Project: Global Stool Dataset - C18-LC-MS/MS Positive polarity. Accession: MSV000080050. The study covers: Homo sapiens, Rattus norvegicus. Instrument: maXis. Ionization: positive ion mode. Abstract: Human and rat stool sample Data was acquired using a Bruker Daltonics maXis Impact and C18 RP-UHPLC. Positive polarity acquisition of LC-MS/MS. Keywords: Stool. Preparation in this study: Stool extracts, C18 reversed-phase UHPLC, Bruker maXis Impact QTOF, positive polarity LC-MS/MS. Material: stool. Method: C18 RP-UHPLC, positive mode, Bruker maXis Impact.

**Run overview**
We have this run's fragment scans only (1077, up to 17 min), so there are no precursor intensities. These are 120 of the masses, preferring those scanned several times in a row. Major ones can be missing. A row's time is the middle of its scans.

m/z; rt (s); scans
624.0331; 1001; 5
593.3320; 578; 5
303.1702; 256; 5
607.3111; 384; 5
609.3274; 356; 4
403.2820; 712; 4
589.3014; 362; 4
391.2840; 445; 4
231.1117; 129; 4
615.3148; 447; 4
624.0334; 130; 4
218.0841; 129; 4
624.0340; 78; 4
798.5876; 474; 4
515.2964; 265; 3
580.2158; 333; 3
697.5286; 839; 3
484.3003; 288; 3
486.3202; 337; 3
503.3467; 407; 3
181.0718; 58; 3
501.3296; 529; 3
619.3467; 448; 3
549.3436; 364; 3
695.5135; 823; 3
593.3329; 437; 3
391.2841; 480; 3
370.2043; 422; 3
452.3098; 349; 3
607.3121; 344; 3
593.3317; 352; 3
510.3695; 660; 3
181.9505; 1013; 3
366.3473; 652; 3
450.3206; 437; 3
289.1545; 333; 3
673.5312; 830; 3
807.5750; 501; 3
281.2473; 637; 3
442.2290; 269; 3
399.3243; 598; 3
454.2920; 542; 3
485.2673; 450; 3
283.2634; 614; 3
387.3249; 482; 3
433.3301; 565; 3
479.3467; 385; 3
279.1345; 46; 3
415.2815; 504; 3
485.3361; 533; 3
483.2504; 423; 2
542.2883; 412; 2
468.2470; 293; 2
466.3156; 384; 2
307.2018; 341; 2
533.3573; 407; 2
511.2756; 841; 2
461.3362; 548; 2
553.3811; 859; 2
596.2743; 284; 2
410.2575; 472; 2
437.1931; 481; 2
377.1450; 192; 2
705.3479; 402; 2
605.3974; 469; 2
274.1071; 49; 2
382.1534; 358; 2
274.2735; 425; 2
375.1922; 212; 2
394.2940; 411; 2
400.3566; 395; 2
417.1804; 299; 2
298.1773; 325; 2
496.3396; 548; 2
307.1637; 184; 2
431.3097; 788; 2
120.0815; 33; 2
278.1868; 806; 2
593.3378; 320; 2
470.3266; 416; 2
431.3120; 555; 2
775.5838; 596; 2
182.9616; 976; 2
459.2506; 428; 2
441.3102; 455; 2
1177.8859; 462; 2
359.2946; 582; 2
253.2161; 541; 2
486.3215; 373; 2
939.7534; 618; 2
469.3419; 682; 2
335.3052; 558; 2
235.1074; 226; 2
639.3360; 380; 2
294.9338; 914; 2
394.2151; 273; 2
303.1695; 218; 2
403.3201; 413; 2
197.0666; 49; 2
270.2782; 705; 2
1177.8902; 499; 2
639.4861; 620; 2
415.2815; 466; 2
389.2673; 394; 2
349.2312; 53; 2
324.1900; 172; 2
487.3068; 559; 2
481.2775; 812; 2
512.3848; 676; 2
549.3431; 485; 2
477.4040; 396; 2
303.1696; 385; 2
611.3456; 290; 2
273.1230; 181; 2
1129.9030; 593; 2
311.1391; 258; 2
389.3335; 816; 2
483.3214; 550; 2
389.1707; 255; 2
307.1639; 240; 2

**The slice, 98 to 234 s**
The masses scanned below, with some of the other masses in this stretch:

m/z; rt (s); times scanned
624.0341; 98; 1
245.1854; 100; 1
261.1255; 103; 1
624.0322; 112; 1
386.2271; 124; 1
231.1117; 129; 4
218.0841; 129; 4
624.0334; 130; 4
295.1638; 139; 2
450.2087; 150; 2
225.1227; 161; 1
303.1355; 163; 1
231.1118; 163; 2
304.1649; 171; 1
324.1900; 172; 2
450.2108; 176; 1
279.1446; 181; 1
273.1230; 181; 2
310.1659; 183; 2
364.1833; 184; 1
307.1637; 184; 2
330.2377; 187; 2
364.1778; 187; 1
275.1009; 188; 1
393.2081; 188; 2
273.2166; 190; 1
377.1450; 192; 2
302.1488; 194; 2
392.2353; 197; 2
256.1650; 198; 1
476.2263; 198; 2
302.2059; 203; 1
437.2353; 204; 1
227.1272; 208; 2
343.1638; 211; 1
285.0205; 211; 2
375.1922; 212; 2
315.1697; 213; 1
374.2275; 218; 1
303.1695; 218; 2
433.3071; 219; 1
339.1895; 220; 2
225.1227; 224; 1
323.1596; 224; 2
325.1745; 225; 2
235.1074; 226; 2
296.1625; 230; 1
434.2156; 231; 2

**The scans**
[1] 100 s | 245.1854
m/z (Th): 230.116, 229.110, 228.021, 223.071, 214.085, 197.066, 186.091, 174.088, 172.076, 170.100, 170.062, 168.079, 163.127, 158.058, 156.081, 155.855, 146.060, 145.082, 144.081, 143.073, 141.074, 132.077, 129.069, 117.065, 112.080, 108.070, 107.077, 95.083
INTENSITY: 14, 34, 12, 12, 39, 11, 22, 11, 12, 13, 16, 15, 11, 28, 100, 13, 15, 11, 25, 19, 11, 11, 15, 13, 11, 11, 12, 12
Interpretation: Fragments with one fitting formula: 117.065 C4H9N2O2+.

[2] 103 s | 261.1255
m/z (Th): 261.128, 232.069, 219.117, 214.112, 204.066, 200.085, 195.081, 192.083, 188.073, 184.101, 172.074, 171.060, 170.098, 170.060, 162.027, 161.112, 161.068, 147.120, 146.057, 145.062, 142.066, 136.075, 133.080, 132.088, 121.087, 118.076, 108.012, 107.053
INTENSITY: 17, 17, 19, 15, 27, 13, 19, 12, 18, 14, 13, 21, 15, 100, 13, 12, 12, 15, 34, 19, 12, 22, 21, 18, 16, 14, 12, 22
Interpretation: Fragments with one fitting formula: 142.066 C10H8N+.

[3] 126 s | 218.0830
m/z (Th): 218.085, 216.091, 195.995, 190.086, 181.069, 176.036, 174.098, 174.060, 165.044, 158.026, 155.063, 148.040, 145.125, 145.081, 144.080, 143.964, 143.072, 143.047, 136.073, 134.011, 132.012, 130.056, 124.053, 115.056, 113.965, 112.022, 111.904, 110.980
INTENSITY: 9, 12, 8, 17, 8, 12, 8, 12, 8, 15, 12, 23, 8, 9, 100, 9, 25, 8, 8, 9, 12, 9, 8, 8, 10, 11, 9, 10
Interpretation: Best ion formula, uncertain: C9H16NO3S+. A better scan would help confirm this.

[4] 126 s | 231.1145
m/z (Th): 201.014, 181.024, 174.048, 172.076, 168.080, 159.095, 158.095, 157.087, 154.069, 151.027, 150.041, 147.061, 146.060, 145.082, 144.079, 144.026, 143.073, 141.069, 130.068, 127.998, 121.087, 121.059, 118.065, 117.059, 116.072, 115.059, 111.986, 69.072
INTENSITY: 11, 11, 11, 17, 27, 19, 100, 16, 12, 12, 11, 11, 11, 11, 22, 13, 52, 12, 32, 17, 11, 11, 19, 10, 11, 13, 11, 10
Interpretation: Fragments with one fitting formula: 141.069 C11H9+, 118.065 C8H8N+.

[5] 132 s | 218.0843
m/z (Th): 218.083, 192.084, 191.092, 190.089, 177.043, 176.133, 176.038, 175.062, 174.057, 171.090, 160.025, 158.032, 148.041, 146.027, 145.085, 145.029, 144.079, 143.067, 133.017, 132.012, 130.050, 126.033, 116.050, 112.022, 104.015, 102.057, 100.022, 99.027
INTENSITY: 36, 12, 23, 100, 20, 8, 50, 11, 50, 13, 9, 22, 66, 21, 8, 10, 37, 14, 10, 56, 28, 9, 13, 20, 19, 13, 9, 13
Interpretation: Ion C9H16NO3S+, likely [M+H]+ of C9H15NO3S; structure open. (p = 0.80).
Peak formulas, by exact mass: 99.027 C5H7S+ | 100.022 C4H6NS+ | 112.022 C5H6NS+ | 116.050 C8H6N+ | 130.050 C5H8NO3+ loss of C4H8S | 132.012 C4H6NO2S+ loss of C5H10O | 146.027 C5H8NO2S+ loss of C4H8O | 174.057 C7H12NO2S+ loss of C2H4O | 176.038 C6H10NO3S+ loss of C3H6 | 190.089 C8H16NO2S+ loss of CO | 218.083 precursor
Structure candidates for C9H15NO3S [M+H]+, most likely first: CC1(C)SC(C)(C)N(C=O)C1C(=O)O (15%) | other (85%)

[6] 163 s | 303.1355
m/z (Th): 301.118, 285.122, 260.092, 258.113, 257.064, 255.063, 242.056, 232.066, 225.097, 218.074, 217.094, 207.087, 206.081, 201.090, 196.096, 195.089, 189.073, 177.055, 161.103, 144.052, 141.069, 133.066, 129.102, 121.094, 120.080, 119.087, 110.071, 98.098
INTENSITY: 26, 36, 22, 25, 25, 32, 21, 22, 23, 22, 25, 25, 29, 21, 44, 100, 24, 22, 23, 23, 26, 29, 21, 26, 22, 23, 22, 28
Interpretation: Mass differences fit CH3NO to 258.113. Fragments with one fitting formula: 141.069 C11H9+, 129.102 C6H13N2O+, 120.080 C8H10N+, 110.071 C5H8N3+. Commonly read as 120.080 (phenylalanine immonium), 110.071 (histidine immonium), though other structures fit.

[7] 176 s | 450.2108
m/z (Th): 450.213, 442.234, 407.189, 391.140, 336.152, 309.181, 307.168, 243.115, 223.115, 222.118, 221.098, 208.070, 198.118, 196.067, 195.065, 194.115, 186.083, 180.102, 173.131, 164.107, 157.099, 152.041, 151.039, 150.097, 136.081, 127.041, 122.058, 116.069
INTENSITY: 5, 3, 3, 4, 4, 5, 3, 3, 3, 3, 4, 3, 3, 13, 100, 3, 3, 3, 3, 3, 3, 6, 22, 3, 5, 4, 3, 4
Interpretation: Ion C23H32NO8+, likely [M]+ of C23H32NO8; structure open. (p = 0.78).
Peak formulas, by exact mass: 151.039 C8H7O3+ | 195.065 C10H11O4+ | 391.140 C20H23O8+ loss of C3H9N | 450.213 precursor
Structure candidates for C23H32NO8 [M]+, most likely first: COc1cc(C(O)C(CO)Oc2ccc(C(=O)OCC[N+](C)(C)C)cc2OC)ccc1O (in silico) (20%) | other (80%)

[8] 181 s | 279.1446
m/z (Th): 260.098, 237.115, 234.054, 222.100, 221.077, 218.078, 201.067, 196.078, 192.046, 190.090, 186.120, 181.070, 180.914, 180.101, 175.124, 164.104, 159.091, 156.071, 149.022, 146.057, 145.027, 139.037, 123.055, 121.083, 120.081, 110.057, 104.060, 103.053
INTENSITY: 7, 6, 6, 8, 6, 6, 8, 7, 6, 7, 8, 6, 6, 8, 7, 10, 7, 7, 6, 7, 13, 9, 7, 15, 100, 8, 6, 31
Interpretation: Fragments with one fitting formula: 159.091 C10H11N2+, 120.081 C8H10N+. Commonly read as 120.081 (phenylalanine immonium), though other structures fit.

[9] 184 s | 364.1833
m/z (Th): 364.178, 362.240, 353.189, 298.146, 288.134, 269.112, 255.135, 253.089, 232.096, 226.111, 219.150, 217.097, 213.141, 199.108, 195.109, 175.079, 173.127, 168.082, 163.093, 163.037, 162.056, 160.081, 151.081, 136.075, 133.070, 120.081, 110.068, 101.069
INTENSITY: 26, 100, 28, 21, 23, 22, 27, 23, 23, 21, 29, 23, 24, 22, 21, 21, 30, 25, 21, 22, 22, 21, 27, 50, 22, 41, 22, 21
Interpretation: Fragments with one fitting formula: 120.081 C8H10N+. Commonly read as 120.081 (phenylalanine immonium), though other structures fit.

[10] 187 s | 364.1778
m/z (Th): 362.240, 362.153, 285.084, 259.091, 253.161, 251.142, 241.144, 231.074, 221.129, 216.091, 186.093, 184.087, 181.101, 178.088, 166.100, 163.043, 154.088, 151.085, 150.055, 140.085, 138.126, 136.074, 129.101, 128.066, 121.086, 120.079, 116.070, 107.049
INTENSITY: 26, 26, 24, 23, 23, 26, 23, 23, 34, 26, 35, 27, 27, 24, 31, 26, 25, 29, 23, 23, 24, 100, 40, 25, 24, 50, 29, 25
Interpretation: Fragments with one fitting formula: 121.086 C5H13O3+, 116.070 C5H10NO2+.

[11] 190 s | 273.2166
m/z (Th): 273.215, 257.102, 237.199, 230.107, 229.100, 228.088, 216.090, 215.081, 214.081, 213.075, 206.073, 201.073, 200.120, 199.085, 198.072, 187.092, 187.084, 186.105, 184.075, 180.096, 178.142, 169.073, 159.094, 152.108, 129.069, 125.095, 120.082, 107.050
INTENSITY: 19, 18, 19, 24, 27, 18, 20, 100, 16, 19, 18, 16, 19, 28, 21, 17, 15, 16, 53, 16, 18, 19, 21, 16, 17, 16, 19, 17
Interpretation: No annotation.

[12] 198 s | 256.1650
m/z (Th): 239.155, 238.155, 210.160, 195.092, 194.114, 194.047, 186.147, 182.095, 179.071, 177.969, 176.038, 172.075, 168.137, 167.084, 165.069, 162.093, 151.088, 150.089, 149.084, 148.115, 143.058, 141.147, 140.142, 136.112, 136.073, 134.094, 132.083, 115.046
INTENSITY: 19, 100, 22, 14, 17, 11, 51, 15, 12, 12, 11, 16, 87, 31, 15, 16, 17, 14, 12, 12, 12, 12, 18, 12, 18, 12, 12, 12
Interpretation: Best ion formula, uncertain: C12H22N3O3+. Some main peaks are unassigned, so the spectrum may be mixed.

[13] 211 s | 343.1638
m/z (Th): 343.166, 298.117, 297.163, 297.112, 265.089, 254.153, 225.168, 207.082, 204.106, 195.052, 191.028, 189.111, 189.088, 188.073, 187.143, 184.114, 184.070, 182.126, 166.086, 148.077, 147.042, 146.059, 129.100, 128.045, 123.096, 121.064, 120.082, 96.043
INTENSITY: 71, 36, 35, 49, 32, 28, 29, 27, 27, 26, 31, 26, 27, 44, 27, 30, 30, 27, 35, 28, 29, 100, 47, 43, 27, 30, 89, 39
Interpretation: Best ion formula, uncertain: C19H23N2O4+. A better scan would help confirm this.

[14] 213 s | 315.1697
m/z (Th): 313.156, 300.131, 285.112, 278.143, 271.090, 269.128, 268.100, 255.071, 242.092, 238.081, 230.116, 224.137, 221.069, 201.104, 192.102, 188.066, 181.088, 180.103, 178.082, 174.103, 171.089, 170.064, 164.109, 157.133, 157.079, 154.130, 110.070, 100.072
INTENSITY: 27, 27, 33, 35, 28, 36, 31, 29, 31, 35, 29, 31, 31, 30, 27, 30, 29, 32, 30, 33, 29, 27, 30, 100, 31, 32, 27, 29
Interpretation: Best ion formula, uncertain: C18H23N2O3+. Some main peaks are unassigned, so the spectrum may be mixed.

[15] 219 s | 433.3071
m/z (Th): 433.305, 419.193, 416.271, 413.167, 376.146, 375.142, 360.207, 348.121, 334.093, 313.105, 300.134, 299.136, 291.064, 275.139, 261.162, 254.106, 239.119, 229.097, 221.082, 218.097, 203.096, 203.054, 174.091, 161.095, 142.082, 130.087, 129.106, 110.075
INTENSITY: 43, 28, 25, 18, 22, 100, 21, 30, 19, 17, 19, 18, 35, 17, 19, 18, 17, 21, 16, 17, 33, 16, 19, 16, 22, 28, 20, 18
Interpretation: Fragments with one fitting formula: 130.087 C6H12NO2+.

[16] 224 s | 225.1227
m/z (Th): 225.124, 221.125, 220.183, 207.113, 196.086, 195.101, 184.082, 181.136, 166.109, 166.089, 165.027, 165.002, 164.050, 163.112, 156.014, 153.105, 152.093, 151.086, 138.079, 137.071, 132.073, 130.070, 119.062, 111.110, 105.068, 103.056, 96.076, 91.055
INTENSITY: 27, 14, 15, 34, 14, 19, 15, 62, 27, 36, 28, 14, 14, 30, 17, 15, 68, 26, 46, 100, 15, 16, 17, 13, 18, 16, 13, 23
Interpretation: Ion C11H17N2O3+, likely [M+H]+ of C11H16N2O3; structure open. Some main peaks are unassigned, so the spectrum may be mixed.

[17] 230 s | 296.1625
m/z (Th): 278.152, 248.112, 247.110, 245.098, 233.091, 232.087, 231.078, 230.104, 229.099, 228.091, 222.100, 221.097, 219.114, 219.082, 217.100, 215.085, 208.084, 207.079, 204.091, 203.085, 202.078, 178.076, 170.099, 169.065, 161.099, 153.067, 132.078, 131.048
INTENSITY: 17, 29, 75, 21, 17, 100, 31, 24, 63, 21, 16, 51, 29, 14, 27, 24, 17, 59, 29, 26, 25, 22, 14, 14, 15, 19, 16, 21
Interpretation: Ion C19H22NO2+, likely [M+H]+ of C19H21NO2; structure open.

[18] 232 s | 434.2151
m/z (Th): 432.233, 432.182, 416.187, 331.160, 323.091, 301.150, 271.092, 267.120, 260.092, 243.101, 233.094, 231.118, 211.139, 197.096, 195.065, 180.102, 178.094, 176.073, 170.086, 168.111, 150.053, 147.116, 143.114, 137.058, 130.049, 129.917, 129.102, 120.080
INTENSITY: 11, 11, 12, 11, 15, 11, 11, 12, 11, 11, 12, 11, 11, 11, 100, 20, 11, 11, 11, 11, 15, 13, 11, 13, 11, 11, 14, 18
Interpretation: Best ion formula, uncertain: C23H32NO7+. A better scan would help confirm this.

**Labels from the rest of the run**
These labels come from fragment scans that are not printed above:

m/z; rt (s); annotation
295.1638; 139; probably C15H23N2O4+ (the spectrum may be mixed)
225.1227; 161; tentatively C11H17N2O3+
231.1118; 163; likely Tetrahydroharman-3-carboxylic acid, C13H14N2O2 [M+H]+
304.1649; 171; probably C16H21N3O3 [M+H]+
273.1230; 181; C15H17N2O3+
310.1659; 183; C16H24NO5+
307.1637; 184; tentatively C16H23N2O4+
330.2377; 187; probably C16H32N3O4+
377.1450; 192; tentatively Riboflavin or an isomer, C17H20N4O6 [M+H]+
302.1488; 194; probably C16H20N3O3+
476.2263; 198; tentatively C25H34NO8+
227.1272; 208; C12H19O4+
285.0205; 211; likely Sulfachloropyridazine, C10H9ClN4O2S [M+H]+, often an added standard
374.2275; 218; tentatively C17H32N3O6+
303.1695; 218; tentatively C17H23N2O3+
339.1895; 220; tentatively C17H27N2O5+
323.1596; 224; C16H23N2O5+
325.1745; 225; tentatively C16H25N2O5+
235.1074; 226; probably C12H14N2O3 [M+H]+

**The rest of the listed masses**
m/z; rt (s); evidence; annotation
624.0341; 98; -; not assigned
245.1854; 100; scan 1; not assigned
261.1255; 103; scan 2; not assigned
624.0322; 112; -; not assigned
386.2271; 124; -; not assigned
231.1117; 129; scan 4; not assigned
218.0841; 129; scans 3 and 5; probably C9H15NO3S [M+H]+
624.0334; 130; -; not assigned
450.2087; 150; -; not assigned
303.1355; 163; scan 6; not assigned
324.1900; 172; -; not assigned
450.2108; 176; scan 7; probably C23H32NO8 [M]+
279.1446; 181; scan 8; not assigned
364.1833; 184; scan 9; not assigned
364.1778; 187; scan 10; not assigned
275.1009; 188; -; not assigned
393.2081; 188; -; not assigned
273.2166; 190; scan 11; not assigned
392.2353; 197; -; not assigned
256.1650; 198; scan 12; tentatively C12H22N3O3+ (the spectrum may be mixed)
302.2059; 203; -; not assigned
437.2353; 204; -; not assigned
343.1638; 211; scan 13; tentatively C19H23N2O4+
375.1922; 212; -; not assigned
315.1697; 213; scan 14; tentatively C18H23N2O3+ (the spectrum may be mixed)
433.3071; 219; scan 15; not assigned
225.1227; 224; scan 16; probably C11H16N2O3 [M+H]+ (the spectrum may be mixed)
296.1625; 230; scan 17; probably C19H21NO2 [M+H]+
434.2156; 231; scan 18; tentatively C23H32NO7+